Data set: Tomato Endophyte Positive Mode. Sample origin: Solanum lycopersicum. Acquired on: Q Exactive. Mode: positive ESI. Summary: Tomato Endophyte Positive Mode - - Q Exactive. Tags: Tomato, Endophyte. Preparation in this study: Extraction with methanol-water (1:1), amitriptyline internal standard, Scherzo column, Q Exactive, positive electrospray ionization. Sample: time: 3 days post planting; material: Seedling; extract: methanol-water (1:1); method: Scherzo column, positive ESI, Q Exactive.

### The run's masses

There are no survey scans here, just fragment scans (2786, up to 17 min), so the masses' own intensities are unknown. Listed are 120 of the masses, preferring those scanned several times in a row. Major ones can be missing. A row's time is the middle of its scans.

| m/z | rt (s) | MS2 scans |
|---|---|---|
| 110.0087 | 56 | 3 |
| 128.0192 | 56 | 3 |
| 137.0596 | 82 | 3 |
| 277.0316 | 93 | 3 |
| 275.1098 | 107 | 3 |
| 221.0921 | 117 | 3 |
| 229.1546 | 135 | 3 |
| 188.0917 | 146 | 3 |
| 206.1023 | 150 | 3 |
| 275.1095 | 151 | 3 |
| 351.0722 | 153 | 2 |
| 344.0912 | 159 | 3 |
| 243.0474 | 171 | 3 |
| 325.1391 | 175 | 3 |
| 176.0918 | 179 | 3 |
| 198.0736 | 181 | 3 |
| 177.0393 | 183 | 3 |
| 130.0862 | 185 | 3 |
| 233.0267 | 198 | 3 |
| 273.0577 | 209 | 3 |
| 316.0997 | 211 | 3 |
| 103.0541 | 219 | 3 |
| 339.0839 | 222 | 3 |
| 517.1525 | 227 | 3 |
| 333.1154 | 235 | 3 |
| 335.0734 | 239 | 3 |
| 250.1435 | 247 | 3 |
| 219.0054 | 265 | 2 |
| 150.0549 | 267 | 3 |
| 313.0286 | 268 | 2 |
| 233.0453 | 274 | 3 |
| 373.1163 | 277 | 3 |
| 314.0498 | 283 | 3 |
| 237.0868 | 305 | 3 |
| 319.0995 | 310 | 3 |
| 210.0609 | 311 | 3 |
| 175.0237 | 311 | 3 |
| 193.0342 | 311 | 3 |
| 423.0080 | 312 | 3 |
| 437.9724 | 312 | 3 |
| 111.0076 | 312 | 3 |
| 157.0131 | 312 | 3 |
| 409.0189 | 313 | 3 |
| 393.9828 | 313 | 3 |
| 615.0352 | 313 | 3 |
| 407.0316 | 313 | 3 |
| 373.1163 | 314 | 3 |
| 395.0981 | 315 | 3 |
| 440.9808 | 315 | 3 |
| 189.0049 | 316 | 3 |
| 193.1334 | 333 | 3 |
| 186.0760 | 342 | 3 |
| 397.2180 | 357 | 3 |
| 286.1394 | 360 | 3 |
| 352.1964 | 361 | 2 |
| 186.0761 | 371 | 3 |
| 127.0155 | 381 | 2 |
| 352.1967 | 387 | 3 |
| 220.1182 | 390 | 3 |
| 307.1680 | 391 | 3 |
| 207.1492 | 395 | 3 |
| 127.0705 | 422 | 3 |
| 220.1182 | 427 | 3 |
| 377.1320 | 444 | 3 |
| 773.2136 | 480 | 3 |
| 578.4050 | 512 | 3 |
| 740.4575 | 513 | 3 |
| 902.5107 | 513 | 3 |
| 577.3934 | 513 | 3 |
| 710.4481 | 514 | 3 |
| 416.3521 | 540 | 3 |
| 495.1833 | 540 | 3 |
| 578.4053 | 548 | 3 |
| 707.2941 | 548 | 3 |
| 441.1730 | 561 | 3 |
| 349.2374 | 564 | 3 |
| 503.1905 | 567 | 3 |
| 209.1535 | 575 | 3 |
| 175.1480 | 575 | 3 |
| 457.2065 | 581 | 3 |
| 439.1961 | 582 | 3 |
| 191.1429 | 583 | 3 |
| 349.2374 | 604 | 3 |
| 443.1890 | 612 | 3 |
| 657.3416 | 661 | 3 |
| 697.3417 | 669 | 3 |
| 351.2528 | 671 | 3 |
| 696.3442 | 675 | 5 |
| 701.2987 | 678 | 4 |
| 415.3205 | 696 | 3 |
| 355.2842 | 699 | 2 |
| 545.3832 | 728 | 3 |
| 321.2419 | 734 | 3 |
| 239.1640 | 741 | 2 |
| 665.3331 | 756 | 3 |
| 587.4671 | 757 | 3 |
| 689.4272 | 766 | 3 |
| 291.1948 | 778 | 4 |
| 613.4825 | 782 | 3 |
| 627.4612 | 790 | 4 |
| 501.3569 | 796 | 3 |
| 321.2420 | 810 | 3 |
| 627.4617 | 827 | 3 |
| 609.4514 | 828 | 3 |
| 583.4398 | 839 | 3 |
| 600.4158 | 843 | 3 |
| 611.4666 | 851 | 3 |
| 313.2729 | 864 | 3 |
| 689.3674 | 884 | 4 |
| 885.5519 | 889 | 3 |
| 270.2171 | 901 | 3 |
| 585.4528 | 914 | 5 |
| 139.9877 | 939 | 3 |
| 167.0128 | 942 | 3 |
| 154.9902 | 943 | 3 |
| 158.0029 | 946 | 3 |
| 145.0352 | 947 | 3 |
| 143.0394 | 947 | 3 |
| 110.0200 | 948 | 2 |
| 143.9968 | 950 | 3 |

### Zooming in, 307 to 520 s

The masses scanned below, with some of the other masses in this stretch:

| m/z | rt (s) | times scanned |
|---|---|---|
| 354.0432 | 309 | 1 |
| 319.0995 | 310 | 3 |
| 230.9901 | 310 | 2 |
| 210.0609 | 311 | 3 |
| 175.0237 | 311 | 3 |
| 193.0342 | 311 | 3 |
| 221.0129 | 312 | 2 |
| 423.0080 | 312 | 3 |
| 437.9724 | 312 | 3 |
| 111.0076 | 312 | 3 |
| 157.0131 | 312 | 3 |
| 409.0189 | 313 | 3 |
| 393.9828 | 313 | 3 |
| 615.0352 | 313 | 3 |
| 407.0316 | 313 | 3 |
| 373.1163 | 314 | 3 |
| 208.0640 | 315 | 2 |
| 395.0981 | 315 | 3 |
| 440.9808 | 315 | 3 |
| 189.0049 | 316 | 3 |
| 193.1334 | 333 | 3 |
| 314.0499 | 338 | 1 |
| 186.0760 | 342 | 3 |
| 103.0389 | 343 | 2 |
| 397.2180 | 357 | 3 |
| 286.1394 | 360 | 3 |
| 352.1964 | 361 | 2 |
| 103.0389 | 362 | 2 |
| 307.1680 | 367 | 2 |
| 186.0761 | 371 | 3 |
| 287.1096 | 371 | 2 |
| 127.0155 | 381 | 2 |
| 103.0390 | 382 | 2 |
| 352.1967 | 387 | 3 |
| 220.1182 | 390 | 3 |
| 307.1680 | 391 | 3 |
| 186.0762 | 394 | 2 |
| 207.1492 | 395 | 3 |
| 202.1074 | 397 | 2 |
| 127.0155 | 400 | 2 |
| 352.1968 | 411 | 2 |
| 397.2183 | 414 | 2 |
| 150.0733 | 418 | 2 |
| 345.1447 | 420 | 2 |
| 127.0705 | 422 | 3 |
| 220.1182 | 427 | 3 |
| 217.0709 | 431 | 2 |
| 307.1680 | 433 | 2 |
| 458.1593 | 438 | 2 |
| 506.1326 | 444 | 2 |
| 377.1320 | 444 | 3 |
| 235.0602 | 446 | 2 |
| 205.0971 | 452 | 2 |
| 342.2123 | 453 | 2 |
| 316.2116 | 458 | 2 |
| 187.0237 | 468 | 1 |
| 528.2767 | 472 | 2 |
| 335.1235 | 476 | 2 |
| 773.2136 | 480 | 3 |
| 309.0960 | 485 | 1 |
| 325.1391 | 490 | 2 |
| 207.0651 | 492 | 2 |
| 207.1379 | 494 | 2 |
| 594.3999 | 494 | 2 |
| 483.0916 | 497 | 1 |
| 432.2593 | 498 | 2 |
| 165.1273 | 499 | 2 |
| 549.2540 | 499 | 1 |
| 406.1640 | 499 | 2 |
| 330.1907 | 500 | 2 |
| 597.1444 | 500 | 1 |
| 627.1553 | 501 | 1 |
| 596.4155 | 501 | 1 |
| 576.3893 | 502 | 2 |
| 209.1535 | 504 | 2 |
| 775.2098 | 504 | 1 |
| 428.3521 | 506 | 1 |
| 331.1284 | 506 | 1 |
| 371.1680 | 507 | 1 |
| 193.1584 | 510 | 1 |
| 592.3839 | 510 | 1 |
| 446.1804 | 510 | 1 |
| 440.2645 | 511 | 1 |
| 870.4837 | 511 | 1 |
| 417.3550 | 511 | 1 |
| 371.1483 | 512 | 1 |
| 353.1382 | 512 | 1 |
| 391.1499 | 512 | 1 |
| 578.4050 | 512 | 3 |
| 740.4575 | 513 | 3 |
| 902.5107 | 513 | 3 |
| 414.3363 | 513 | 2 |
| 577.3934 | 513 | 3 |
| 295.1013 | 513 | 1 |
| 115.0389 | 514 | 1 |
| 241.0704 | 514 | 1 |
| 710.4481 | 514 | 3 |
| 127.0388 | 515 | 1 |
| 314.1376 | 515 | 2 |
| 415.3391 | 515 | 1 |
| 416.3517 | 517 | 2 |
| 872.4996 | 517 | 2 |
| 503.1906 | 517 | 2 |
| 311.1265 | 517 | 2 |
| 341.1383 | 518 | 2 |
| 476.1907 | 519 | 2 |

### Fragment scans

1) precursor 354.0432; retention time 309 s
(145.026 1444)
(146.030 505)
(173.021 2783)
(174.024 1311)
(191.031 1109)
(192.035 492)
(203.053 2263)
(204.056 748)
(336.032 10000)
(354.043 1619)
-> Ion C12H13NNaO10+, likely [M+Na]+ of C12H13NO10; structure open. This ion alone may not settle the call.
Fragment ions:
m/z 354.043 C12H13NNaO10+ (precursor)
m/z 336.032 C12H11NNaO9+ (H2O lost)
m/z 191.031 C8H8NaO4+
m/z 173.021 C8H6NaO3+
m/z 145.026 C7H6NaO2+

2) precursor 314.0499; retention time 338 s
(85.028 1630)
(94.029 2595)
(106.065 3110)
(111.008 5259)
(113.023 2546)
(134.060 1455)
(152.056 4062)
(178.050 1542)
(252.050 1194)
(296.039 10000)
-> Ion formula probably C12H12NO9+. This ion alone may not settle the call.
Fragment ions:
m/z 296.039 C12H10NO8+ (H2O lost)
m/z 252.050 C11H10NO6+ (CH2O3 lost)
m/z 178.050 C9H8NO3+
m/z 134.060 C8H8NO+
m/z 113.023 C5H5O3+
m/z 111.008 C5H3O3+
m/z 106.065 C7H8N+
m/z 94.029 C5H4NO+
m/z 85.028 C4H5O2+

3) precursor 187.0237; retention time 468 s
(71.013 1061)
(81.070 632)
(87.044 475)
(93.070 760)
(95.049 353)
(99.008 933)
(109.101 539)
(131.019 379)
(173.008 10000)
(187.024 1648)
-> Formula candidates: C7H7O6+, score 0.67. Under C7H7O6+: peaks explained: 173.008 C6H5O6+, 99.008 C4H3O3+, 87.044 C4H7O2+, 71.013 C3H3O2+. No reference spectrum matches.

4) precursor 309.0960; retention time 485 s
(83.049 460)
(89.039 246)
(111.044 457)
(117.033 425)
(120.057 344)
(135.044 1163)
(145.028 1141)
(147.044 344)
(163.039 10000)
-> The ion is C15H17O7+. Class: Cinnamic acids and derivatives.
Fragment ions:
m/z 163.039 C9H7O3+
m/z 145.028 C9H5O2+
m/z 135.044 C8H7O2+
m/z 117.033 C8H5O+
m/z 111.044 C6H7O2+
m/z 83.049 C5H7O+

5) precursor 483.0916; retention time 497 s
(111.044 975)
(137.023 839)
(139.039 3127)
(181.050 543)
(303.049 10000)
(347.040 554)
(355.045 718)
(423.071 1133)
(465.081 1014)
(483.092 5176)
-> The ion is C24H19O11+.
Fragment ions:
m/z 483.092 C24H19O11+ (precursor)
m/z 465.081 C24H17O10+ (H2O lost)
m/z 423.071 C22H15O9+ (C2H4O2 lost)
m/z 355.045 C18H11O8+
m/z 347.040 C16H11O9+
m/z 303.049 C15H11O7+
m/z 181.050 C9H9O4+
m/z 139.039 C7H7O3+
m/z 137.023 C7H5O3+
m/z 111.044 C6H7O2+

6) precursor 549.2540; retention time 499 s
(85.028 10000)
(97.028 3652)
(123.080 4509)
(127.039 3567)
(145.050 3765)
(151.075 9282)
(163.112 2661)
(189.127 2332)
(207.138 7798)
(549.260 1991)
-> The ion is C25H41O13+.
Fragment ions:
m/z 549.260 C25H41O13+ (precursor)
m/z 207.138 C13H19O2+
m/z 189.127 C13H17O+
m/z 163.112 C11H15O+
m/z 151.075 C9H11O2+
m/z 145.050 C6H9O4+
m/z 127.039 C6H7O3+
m/z 123.080 C8H11O+
m/z 97.028 C5H5O2+
m/z 85.028 C4H5O2+

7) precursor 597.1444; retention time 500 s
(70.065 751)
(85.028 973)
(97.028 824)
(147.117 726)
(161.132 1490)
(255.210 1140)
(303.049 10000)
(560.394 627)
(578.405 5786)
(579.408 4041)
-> The ion is C26H29O16+. Class: Flavonoids.
Fragment ions:
m/z 303.049 C15H11O7+
m/z 161.132 C12H17+
m/z 147.117 C11H15+
m/z 97.028 C5H5O2+
m/z 85.028 C4H5O2+

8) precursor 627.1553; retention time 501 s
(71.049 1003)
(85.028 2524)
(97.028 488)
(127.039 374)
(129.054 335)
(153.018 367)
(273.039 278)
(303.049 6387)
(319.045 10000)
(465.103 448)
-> Ion C27H31O17+, likely [M+H]+ of C27H30O17; structure open. Class: Flavonoids.
Fragment ions:
m/z 465.103 C21H21O12+
m/z 319.045 C15H11O8+
m/z 303.049 C15H11O7+
m/z 97.028 C5H5O2+
m/z 85.028 C4H5O2+
m/z 71.049 C4H7O+

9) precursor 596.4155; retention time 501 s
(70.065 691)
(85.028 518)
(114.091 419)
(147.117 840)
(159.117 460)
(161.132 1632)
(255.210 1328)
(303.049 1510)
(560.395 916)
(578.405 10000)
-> Ion C33H58NO8+, likely [M+H]+ of C33H57NO8; structure open. Class: Steroids and steroid derivatives.
Structure candidates for C33H57NO8 [M+H]+, most likely first:
0.14 Jurubin, CC(CCC1(O)OC2CC3C4CCC5CC(N)CCC5(C)C4CCC3(C)C2C1C)COC1OC(CO)C(O)C(O)C1O
0.09 CC1CCC2(NC1)OC1CC3C4CCC5CC(OC(O)C(O)C(O)C(O)C(O)CO)CCC5(C)C4CCC3(C)C1C2C (in silico)
0.77 something else
Fragment ions:
m/z 578.405 C33H56NO7+ (H2O lost)
m/z 560.395 C33H54NO6+ (2 H2O lost)
m/z 255.210 C19H27+
m/z 161.132 C12H17+
m/z 159.117 C12H15+
m/z 147.117 C11H15+
m/z 114.091 C6H12NO+
m/z 85.028 C4H5O2+
m/z 70.065 C4H8N+

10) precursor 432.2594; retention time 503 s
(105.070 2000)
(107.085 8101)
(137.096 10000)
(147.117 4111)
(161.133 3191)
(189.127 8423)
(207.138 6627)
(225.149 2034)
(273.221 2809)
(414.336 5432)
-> Ion C21H38NO8+, likely [M+NH4]+ of C21H34O8; structure open. A better scan would help confirm this.
Fragment ions:
m/z 273.221 C19H29O+
m/z 225.149 C13H21O3+
m/z 207.138 C13H19O2+
m/z 189.127 C13H17O+
m/z 161.133 C12H17+
m/z 147.117 C11H15+
m/z 137.096 C9H13O+
m/z 107.085 C8H11+
m/z 105.070 C8H9+

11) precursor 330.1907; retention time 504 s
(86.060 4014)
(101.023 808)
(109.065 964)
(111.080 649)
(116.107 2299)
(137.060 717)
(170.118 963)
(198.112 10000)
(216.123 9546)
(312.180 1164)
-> Ion C16H28NO6+, likely [M+H]+ of C16H27NO6; structure open.
Fragment ions:
m/z 312.180 C16H26NO5+ (H2O lost)
m/z 216.123 C10H18NO4+
m/z 198.112 C10H16NO3+
m/z 170.118 C9H16NO2+
m/z 137.060 C8H9O2+
m/z 116.107 C6H14NO+
m/z 111.080 C7H11O+
m/z 109.065 C7H9O+
m/z 101.023 C4H5O3+
m/z 86.060 C4H8NO+

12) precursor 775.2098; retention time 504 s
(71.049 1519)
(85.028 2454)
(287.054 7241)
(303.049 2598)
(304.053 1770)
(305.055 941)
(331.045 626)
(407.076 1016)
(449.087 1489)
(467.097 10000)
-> Small ions: 85.028 C4H5O2+, 71.049 C4H7O+. No confident formula. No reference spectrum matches.

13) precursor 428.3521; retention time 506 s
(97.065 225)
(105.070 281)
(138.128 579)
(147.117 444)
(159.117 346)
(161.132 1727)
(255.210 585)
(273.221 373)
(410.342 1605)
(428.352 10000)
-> Ion C28H46NO2+, likely [M+H]+ of C28H45NO2; structure open. Class: Steroids and steroid derivatives.
Fragment ions:
m/z 428.352 C28H46NO2+ (precursor)
m/z 410.342 C28H44NO+ (H2O lost)
m/z 273.221 C19H29O+
m/z 255.210 C19H27+
m/z 161.132 C12H17+
m/z 159.117 C12H15+
m/z 147.117 C11H15+
m/z 138.128 C9H16N+
m/z 105.070 C8H9+
m/z 97.065 C6H9O+

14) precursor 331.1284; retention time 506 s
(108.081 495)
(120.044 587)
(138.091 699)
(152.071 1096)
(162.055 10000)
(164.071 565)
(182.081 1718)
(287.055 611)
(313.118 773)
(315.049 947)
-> Ion C17H19N2O5+, likely [M+H]+ of C17H18N2O5; structure open.
Fragment ions:
m/z 313.118 C17H17N2O4+ (H2O lost)
m/z 182.081 C9H12NO3+
m/z 164.071 C9H10NO2+
m/z 162.055 C9H8NO2+
m/z 152.071 C8H10NO2+
m/z 138.091 C8H12NO+
m/z 120.044 C7H6NO+
m/z 108.081 C7H10N+

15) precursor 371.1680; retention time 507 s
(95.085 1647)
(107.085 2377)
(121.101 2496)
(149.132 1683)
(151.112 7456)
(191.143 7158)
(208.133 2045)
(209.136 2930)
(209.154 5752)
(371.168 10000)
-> Ion formula probably C16H28NaO8+. This ion alone may not settle the call.
Fragment ions:
m/z 371.168 C16H28NaO8+ (precursor)
m/z 209.154 C13H21O2+
m/z 191.143 C13H19O+
m/z 151.112 C10H15O+
m/z 149.132 C11H17+
m/z 121.101 C9H13+
m/z 107.085 C8H11+
m/z 95.085 C7H11+

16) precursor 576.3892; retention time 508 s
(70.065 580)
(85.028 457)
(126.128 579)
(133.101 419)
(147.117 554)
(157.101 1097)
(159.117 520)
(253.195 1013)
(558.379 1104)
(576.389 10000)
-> The ion is C33H54NO7+. Class: Steroids and steroid derivatives.
Fragment ions:
m/z 576.389 C33H54NO7+ (precursor)
m/z 558.379 C33H52NO6+ (H2O lost)
m/z 253.195 C19H25+
m/z 159.117 C12H15+
m/z 157.101 C12H13+
m/z 147.117 C11H15+
m/z 133.101 C10H13+
m/z 126.128 C8H16N+
m/z 85.028 C4H5O2+
m/z 70.065 C4H8N+

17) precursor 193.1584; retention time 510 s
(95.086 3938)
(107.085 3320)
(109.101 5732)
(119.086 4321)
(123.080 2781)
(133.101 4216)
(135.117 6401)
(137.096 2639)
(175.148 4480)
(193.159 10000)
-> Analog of b-Caryophyllene oxide (C=C1CCC2OC2(C)CCC2C1CC2(C)C); mass difference -28.0313, -C2H4. 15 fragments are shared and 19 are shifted. Ion C13H21O+, neutral C13H20O. The link is tentative.
Fragment ions:
m/z 193.159 C13H21O+ (precursor)
m/z 175.148 C13H19+ (H2O lost)
m/z 137.096 C9H13O+ (C4H8 lost)
m/z 135.117 C10H15+ (C3H6O lost)
m/z 133.101 C10H13+ (C3H8O lost)
m/z 123.080 C8H11O+ (C5H10 lost)
m/z 119.086 C9H11+ (C4H10O lost)
m/z 109.101 C8H13+ (C5H8O lost)
m/z 107.085 C8H11+ (C5H10O lost)
m/z 95.086 C7H11+ (C6H10O lost)

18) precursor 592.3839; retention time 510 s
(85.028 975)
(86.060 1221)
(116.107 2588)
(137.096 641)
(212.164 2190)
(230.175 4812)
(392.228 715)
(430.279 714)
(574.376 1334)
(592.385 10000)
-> The ion is C33H54NO8+.
Fragment ions:
m/z 592.385 C33H54NO8+ (precursor)
m/z 574.376 C33H52NO7+ (H2O lost)
m/z 430.279 C22H40NO7+
m/z 392.228 C18H34NO8+
m/z 230.175 C12H24NO3+
m/z 212.164 C12H22NO2+
m/z 137.096 C9H13O+
m/z 116.107 C6H14NO+
m/z 86.060 C4H8NO+
m/z 85.028 C4H5O2+

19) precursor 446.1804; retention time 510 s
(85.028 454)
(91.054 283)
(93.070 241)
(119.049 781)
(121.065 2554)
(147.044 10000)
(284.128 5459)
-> The ion is C23H28NO8+. Class: Organooxygen compounds.
Fragment ions:
m/z 284.128 C17H18NO3+
m/z 147.044 C9H7O2+
m/z 121.065 C8H9O+
m/z 119.049 C8H7O+
m/z 85.028 C4H5O2+

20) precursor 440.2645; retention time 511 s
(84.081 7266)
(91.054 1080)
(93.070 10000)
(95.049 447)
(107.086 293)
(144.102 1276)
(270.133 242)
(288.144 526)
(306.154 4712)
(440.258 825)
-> Ion formula probably C23H38NO7+.
Fragment ions:
m/z 306.154 C13H24NO7+
m/z 288.144 C13H22NO6+
m/z 144.102 C7H14NO2+
m/z 95.049 C6H7O+
m/z 93.070 C7H9+
m/z 91.054 C7H7+
m/z 84.081 C5H10N+

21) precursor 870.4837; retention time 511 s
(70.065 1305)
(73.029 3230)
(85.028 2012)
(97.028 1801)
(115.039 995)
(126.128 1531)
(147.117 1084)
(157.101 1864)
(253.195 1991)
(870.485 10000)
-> Ion C44H72NO16+, likely [M+H]+ of C44H71NO16; structure open. Class: Steroids and steroid derivatives.
Structure candidates for C44H71NO16 [M+H]+, most likely first:
0.09 CC1CCC2(NC1)OC1CC3C4CC=C5CC(OC6OC(COC7OC(COC8OCC(O)C(O)C8O)C(O)C(O)C7O)C(O)C(O)C6O)CCC5(C)C4CCC3(C)C1C2C
0.07 CC1CCC2(NC1)OC1CC3C4CC=C5CC(OC6OC(CO)C(OC7OC(CO)C(O)C(OC8OCC(O)C(O)C8O)C7O)C(O)C6O)CCC5(C)C4CCC3(C)C1C2C (in silico)
0.84 something else
Fragment ions:
m/z 870.485 C44H72NO16+ (precursor)
m/z 253.195 C19H25+
m/z 157.101 C12H13+
m/z 147.117 C11H15+
m/z 126.128 C8H16N+
m/z 115.039 C5H7O3+
m/z 97.028 C5H5O2+
m/z 85.028 C4H5O2+
m/z 73.029 C3H5O2+
m/z 70.065 C4H8N+

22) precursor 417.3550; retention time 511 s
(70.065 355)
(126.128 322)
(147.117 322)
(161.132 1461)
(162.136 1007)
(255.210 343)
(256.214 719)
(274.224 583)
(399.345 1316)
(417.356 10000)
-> Tentatively Tomatidine, CC1CCC2(NC1)OC1CC3C4CCC5CC(O)CCC5(C)C4CCC3(C)C1C2C (C27H45NO2, [M+H]+). The selected precursor is its M+1 isotope peak.

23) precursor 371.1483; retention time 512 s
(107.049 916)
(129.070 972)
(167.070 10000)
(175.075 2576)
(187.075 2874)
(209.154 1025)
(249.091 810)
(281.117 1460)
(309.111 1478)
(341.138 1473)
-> Ion formula probably C21H23O6+.
Fragment ions:
m/z 341.138 C20H21O5+ (CH2O lost)
m/z 309.111 C19H17O4+ (C2H6O2 lost)
m/z 281.117 C18H17O3+ (C3H6O3 lost)
m/z 249.091 C17H13O2+
m/z 187.075 C12H11O2+
m/z 175.075 C11H11O2+
m/z 167.070 C9H11O3+
m/z 129.070 C10H9+
m/z 107.049 C7H7O+

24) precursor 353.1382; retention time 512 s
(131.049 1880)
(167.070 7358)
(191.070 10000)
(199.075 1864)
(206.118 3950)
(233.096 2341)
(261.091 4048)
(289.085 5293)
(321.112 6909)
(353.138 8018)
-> The ion is C21H21O5+.
Fragment ions:
m/z 353.138 C21H21O5+ (precursor)
m/z 321.112 C20H17O4+ (CH4O lost)
m/z 289.085 C19H13O3+
m/z 261.091 C18H13O2+ (C3H8O3 lost)
m/z 233.096 C17H13O+
m/z 199.075 C13H11O2+
m/z 191.070 C11H11O3+
m/z 167.070 C9H11O3+
m/z 131.049 C9H7O+

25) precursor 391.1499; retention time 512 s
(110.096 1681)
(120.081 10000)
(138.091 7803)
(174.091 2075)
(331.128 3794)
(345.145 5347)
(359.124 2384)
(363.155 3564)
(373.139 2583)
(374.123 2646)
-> Ion C19H23N2O7+, likely [M+H]+ of C19H22N2O7; structure open.
Fragment ions:
m/z 374.123 C19H20NO7+ (NH3 lost)
m/z 373.139 C19H21N2O6+ (H2O lost)
m/z 363.155 C18H23N2O6+ (CO lost)
m/z 359.124 C18H19N2O6+ (CH4O lost)
m/z 345.145 C18H21N2O5+ (CH2O2 lost)
m/z 331.128 C17H19N2O5+ (C2H4O2 lost)
m/z 174.091 C11H12NO+
m/z 138.091 C8H12NO+
m/z 120.081 C8H10N+
m/z 110.096 C7H12N+

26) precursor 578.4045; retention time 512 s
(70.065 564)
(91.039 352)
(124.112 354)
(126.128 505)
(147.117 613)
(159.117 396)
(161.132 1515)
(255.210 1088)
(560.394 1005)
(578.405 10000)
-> The ion is C33H56NO7+. Class: Steroids and steroid derivatives.
Fragment ions:
m/z 578.405 C33H56NO7+ (precursor)
m/z 560.394 C33H54NO6+ (H2O lost)
m/z 255.210 C19H27+
m/z 161.132 C12H17+
m/z 159.117 C12H15+
m/z 147.117 C11H15+
m/z 126.128 C8H16N+
m/z 124.112 C8H14N+
m/z 91.039 C3H7O3+
m/z 70.065 C4H8N+

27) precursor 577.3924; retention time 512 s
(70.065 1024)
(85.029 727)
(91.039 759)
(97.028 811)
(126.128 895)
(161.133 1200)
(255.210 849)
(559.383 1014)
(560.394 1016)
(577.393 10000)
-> Ion C33H54NO7+, likely [M+H]+ of C33H53NO7; structure open. Class: Steroids and steroid derivatives. The selected precursor is its M+1 isotope peak.

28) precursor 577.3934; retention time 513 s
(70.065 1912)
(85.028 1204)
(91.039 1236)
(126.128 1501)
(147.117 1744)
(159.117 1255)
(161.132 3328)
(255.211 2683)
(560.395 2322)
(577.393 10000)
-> Ion C33H54NO7+, likely [M+H]+ of C33H53NO7; structure open. Class: Steroids and steroid derivatives. The selected precursor is its M+1 isotope peak.

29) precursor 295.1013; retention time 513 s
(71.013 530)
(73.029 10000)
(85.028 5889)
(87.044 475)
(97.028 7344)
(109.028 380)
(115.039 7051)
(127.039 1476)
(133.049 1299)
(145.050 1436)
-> The ion is C11H19O9+.
Fragment ions:
m/z 145.050 C6H9O4+
m/z 133.049 C5H9O4+
m/z 127.039 C6H7O3+
m/z 115.039 C5H7O3+
m/z 97.028 C5H5O2+
m/z 87.044 C4H7O2+
m/z 85.028 C4H5O2+
m/z 73.029 C3H5O2+
m/z 71.013 C3H3O2+

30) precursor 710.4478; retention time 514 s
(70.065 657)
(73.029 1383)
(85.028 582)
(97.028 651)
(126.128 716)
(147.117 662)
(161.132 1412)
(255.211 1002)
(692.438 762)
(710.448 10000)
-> [M+H]+ of C38H63NO11; a weak lead is CC1CCC2(NC1)OC1CC3C4CCC5CC(OC6OC(CO)C(OC7OCC(O)C(O)C7O)C(O)C6O)CCC5(C)C4CCC3(C)C1C2C or something close to it. Class: Steroids and steroid derivatives.
Structure candidates for C38H63NO11 [M+H]+, most likely first:
0.33 CC1CCC2(NC1)OC1CC3C4CCC5CC(OC6OC(CO)C(OC7OCC(O)C(O)C7O)C(O)C6O)CCC5(C)C4CCC3(C)C1C2C
0.04 CC1CCC2(NC1)OC1CC3C4CCC5CC(OC6OC(CO)C(O)C(OC7OCC(O)C(O)C7O)C6O)CCC5(C)C4CCC3(C)C1C2C
0.03 CC1CCC2(NC1)OC1CC3C4CCC5CC(OC6OC(COC7OCC(O)C(O)C7O)C(O)C(O)C6O)CCC5(C)C4CCC3(C)C1C2C
0.60 something else
Fragment ions:
m/z 710.448 C38H64NO11+ (precursor)
m/z 692.438 C38H62NO10+ (H2O lost)
m/z 255.211 C19H27+
m/z 161.132 C12H17+
m/z 147.117 C11H15+
m/z 126.128 C8H16N+
m/z 97.028 C5H5O2+
m/z 85.028 C4H5O2+
m/z 73.029 C3H5O2+
m/z 70.065 C4H8N+

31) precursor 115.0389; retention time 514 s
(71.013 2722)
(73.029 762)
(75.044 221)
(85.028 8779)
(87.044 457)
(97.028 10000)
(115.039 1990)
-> The ion is C5H7O3+.
Fragment ions:
m/z 115.039 C5H7O3+ (precursor)
m/z 97.028 C5H5O2+ (H2O lost)
m/z 87.044 C4H7O2+ (CO lost)
m/z 85.028 C4H5O2+ (CH2O lost)
m/z 73.029 C3H5O2+ (C2H2O lost)
m/z 71.013 C3H3O2+ (C2H4O lost)

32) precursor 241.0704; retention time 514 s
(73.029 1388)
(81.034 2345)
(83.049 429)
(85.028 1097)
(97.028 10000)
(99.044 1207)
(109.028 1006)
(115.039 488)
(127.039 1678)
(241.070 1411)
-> The ion is C11H13O6+.
Fragment ions:
m/z 241.070 C11H13O6+ (precursor)
m/z 127.039 C6H7O3+
m/z 115.039 C5H7O3+
m/z 109.028 C6H5O2+
m/z 99.044 C5H7O2+
m/z 97.028 C5H5O2+
m/z 85.028 C4H5O2+
m/z 83.049 C5H7O+
m/z 81.034 C5H5O+
m/z 73.029 C3H5O2+

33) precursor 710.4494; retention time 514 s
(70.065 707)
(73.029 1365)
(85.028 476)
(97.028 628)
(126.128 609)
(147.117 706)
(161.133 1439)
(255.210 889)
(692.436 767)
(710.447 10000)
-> [M+H]+ of C38H63NO11; a weak lead is CC1CCC2(NC1)OC1CC3C4CCC5CC(OC6OC(CO)C(OC7OCC(O)C(O)C7O)C(O)C6O)CCC5(C)C4CCC3(C)C1C2C or something close to it. Class: Steroids and steroid derivatives.
Structure candidates for C38H63NO11 [M+H]+, most likely first:
0.33 CC1CCC2(NC1)OC1CC3C4CCC5CC(OC6OC(CO)C(OC7OCC(O)C(O)C7O)C(O)C6O)CCC5(C)C4CCC3(C)C1C2C
0.04 CC1CCC2(NC1)OC1CC3C4CCC5CC(OC6OC(CO)C(O)C(OC7OCC(O)C(O)C7O)C6O)CCC5(C)C4CCC3(C)C1C2C
0.03 CC1CCC2(NC1)OC1CC3C4CCC5CC(OC6OC(COC7OCC(O)C(O)C7O)C(O)C(O)C6O)CCC5(C)C4CCC3(C)C1C2C
0.60 something else
Fragment ions:
m/z 710.447 C38H64NO11+ (precursor)
m/z 692.436 C38H62NO10+ (H2O lost)
m/z 255.210 C19H27+
m/z 161.133 C12H17+
m/z 147.117 C11H15+
m/z 126.128 C8H16N+
m/z 97.028 C5H5O2+
m/z 85.028 C4H5O2+
m/z 73.029 C3H5O2+
m/z 70.065 C4H8N+

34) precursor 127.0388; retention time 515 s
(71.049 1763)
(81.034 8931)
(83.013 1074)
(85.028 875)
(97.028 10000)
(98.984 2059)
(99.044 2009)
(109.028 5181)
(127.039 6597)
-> The ion is C6H7O3+. May be an in-source fragment.
Fragment ions:
m/z 127.039 C6H7O3+ (precursor)
m/z 109.028 C6H5O2+ (H2O lost)
m/z 99.044 C5H7O2+ (CO lost)
m/z 97.028 C5H5O2+ (CH2O lost)
m/z 85.028 C4H5O2+ (C2H2O lost)
m/z 83.013 C4H3O2+ (C2H4O lost)
m/z 81.034 C5H5O+ (CH2O2 lost)
m/z 71.049 C4H7O+ (C2O2 lost)

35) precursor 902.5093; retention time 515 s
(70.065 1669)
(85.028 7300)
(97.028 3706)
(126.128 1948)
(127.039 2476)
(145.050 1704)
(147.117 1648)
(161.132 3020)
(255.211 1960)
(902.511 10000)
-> Ion C45H76NO17+, likely [M+H]+ of C45H75NO17; structure open. Class: Steroids and steroid derivatives.
Structure candidates for C45H75NO17 [M+H]+, most likely first:
0.27 CC1CCC2(NC1)OC1CC3C4CCC5CC(OC6OC(CO)C(OC7OC(CO)C(O)C(O)C7OC7OC(CO)C(O)C(O)C7O)C(O)C6O)CCC5(C)C4CCC3(C)C1C2C
0.05 CC1CCC2(NC1)OC1CC3C4CCC5CC(OC6OC(CO)C(O)C(OC7OC(CO)C(O)C(O)C7O)C6OC6OC(CO)C(O)C(O)C6O)CCC5(C)C4CCC3(C)C1C2C (in silico)
0.68 something else
Fragment ions:
m/z 902.511 C45H76NO17+ (precursor)
m/z 255.211 C19H27+
m/z 161.132 C12H17+
m/z 147.117 C11H15+
m/z 145.050 C6H9O4+
m/z 127.039 C6H7O3+
m/z 126.128 C8H16N+
m/z 97.028 C5H5O2+
m/z 85.028 C4H5O2+
m/z 70.065 C4H8N+

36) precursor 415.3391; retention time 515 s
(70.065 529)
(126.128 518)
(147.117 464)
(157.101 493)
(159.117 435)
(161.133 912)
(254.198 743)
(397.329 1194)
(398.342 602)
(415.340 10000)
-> Ion formula probably C27H44NO2+. Class: Steroids and steroid derivatives. The selected precursor is its M+1 isotope peak.

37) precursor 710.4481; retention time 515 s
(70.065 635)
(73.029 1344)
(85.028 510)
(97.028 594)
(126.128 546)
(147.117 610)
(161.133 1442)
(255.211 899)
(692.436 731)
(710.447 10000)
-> [M+H]+ of C38H63NO11; a weak lead is CC1CCC2(NC1)OC1CC3C4CCC5CC(OC6OC(CO)C(OC7OCC(O)C(O)C7O)C(O)C6O)CCC5(C)C4CCC3(C)C1C2C or something close to it. Class: Steroids and steroid derivatives.
Structure candidates for C38H63NO11 [M+H]+, most likely first:
0.33 CC1CCC2(NC1)OC1CC3C4CCC5CC(OC6OC(CO)C(OC7OCC(O)C(O)C7O)C(O)C6O)CCC5(C)C4CCC3(C)C1C2C
0.04 CC1CCC2(NC1)OC1CC3C4CCC5CC(OC6OC(CO)C(O)C(OC7OCC(O)C(O)C7O)C6O)CCC5(C)C4CCC3(C)C1C2C
0.03 CC1CCC2(NC1)OC1CC3C4CCC5CC(OC6OC(COC7OCC(O)C(O)C7O)C(O)C(O)C6O)CCC5(C)C4CCC3(C)C1C2C
0.60 something else
Fragment ions:
m/z 710.447 C38H64NO11+ (precursor)
m/z 692.436 C38H62NO10+ (H2O lost)
m/z 255.211 C19H27+
m/z 161.133 C12H17+
m/z 147.117 C11H15+
m/z 126.128 C8H16N+
m/z 97.028 C5H5O2+
m/z 85.028 C4H5O2+
m/z 73.029 C3H5O2+
m/z 70.065 C4H8N+

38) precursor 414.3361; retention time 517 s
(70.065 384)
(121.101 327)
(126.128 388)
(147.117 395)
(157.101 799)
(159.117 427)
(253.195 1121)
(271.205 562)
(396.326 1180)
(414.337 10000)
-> Level 2: Solasodine | C27H43NO2 | [M+H]+ | CC1CCC2(NC1)OC1CC3C4CC=C5CC(O)CCC5(C)C4CCC3(C)C1C2C. (Steroids and steroid derivatives).
Fragment ions:
m/z 414.337 C27H44NO2+ (precursor)
m/z 396.326 C27H42NO+ (H2O lost)
m/z 271.205 C19H27O+
m/z 253.195 C19H25+
m/z 159.117 C12H15+
m/z 157.101 C12H13+
m/z 147.117 C11H15+
m/z 126.128 C8H16N+
m/z 121.101 C9H13+
m/z 70.065 C4H8N+

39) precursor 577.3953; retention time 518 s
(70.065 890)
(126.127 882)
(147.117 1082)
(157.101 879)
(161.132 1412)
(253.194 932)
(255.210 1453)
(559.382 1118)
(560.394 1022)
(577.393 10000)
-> Ion formula probably C33H54NO7+. The selected precursor is its M+1 isotope peak.

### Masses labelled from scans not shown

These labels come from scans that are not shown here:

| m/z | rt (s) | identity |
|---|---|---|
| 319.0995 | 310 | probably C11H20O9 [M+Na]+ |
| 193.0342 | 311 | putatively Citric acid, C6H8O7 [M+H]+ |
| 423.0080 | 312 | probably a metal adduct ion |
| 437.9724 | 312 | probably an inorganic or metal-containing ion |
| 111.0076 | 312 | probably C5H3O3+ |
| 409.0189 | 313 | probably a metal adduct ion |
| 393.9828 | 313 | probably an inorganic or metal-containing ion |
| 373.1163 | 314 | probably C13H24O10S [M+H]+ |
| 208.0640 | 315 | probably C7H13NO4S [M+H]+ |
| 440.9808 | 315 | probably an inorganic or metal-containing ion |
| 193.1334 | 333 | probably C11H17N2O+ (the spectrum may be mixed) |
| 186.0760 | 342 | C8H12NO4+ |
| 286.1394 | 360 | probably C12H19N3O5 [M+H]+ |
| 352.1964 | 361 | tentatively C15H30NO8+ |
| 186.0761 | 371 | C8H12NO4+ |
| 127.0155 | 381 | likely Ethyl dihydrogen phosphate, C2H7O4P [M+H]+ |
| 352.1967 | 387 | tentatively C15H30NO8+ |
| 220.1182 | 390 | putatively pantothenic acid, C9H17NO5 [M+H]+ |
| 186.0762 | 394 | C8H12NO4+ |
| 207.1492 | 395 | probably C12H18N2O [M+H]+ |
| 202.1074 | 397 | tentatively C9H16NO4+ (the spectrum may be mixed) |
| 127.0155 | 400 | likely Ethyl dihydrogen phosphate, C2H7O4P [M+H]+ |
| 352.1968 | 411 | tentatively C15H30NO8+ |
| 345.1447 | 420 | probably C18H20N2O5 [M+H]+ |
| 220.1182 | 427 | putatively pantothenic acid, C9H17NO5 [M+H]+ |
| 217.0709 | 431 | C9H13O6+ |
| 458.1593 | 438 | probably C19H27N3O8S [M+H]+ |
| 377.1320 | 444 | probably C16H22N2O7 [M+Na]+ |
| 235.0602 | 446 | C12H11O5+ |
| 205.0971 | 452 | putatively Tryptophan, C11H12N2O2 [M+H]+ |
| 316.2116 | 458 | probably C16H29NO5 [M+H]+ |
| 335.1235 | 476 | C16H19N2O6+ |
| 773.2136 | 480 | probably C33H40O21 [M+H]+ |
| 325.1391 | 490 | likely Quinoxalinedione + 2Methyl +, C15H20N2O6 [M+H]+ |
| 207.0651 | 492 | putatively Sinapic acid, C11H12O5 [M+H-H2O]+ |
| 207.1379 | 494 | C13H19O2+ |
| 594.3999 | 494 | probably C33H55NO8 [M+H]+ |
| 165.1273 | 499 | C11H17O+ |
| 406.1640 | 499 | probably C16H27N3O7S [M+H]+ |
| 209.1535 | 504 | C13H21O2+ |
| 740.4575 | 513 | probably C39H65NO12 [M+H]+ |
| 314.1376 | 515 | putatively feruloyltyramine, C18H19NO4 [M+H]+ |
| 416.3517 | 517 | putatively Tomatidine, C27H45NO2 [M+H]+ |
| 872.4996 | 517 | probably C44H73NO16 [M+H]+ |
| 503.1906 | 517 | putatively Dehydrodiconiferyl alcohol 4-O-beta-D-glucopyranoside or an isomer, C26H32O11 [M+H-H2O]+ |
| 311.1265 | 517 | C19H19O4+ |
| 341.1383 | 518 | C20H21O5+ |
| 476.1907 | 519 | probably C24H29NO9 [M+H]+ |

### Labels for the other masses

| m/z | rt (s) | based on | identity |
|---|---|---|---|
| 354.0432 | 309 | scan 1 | probably C12H13NO10 [M+Na]+ |
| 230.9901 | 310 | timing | probably [M+K]+ of the molecule that gives 193.0342 (putatively Citric acid) |
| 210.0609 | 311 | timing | probably [M+NH4]+ of the molecule that gives 193.0342 (putatively Citric acid) |
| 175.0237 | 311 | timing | probably [M+H-H2O]+ of the molecule that gives 193.0342 (putatively Citric acid) |
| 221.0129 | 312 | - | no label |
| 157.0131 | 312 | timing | probably [M+H-2H2O]+ of the molecule that gives 193.0342 (putatively Citric acid) |
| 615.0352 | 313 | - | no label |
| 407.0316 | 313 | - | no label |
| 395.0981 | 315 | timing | probably [M+Na]+ of the molecule that gives 373.1163 (C13H24O10S) |
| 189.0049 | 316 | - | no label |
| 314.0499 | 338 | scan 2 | tentatively C12H12NO9+ |
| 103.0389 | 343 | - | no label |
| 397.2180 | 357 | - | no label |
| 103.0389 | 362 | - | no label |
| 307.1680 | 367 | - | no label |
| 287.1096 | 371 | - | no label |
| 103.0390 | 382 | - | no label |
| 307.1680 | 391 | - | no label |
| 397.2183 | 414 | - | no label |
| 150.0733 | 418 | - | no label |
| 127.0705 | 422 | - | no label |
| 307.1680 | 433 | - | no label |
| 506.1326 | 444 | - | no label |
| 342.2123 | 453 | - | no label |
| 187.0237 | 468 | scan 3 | no label |
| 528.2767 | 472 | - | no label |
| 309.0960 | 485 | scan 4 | C15H17O7+ |
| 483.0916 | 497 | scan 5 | C24H19O11+ |
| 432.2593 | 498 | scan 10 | probably C21H34O8 [M+NH4]+ |
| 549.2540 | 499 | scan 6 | C25H41O13+ |
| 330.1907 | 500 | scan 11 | probably C16H27NO6 [M+H]+ |
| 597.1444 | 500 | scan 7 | C26H29O16+ |
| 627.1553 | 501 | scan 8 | probably C27H30O17 [M+H]+ |
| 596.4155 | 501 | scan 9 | probably C33H57NO8 [M+H]+ |
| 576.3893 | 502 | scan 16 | C33H54NO7+ |
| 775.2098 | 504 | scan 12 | no label |
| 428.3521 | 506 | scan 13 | probably C28H45NO2 [M+H]+ |
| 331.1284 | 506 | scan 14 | probably C17H18N2O5 [M+H]+ |
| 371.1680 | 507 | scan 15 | tentatively C16H28NaO8+ |
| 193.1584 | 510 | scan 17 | C13H21O+ |
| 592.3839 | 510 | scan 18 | C33H54NO8+ |
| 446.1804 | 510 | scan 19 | C23H28NO8+ |
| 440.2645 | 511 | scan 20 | tentatively C23H38NO7+ |
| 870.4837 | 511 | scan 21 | probably C44H71NO16 [M+H]+ |
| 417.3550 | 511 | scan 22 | perhaps an isotope peak of C27H46NO2+ |
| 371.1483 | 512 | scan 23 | tentatively C21H23O6+ |
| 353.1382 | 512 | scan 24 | C21H21O5+ |
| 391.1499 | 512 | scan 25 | probably C19H22N2O7 [M+H]+ |
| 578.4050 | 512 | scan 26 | C33H56NO7+ |
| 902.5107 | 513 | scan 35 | probably C45H75NO17 [M+H]+ |
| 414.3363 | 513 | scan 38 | putatively Solasodine, C27H43NO2 [M+H]+ |
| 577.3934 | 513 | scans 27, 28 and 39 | perhaps an isotope peak of C33H54NO7+ |
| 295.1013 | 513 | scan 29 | C11H19O9+ |
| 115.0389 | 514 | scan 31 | C5H7O3+ |
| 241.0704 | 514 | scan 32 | C11H13O6+ |
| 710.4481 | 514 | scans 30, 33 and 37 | tentatively CC1CCC2(NC1)OC1CC3C4CCC5CC(OC6OC(CO)C(OC7OCC(O)C(O)C7O)C(O)C6O)CCC5(C)C4CCC3(C)C1C2C or an isomer, C38H63NO11 [M+H]+ |
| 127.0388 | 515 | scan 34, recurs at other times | C6H7O3+ (perhaps background, or a peak's tail) |
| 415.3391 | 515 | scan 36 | perhaps an isotope peak of C27H44NO2+ |

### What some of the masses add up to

- At 311 s, 5 masses probably come from one molecule, putatively Citric acid (C6H8O7): 193.0342 [M+H]+, 210.0609 [M+NH4]+, 230.9901 [M+K]+, 175.0237 [M+H-H2O]+ and 157.0131 [M+H-2H2O]+.
- At 314 s, 2 masses probably come from one molecule, C13H24O10S: 373.1163 [M+H]+ and 395.0981 [M+Na]+.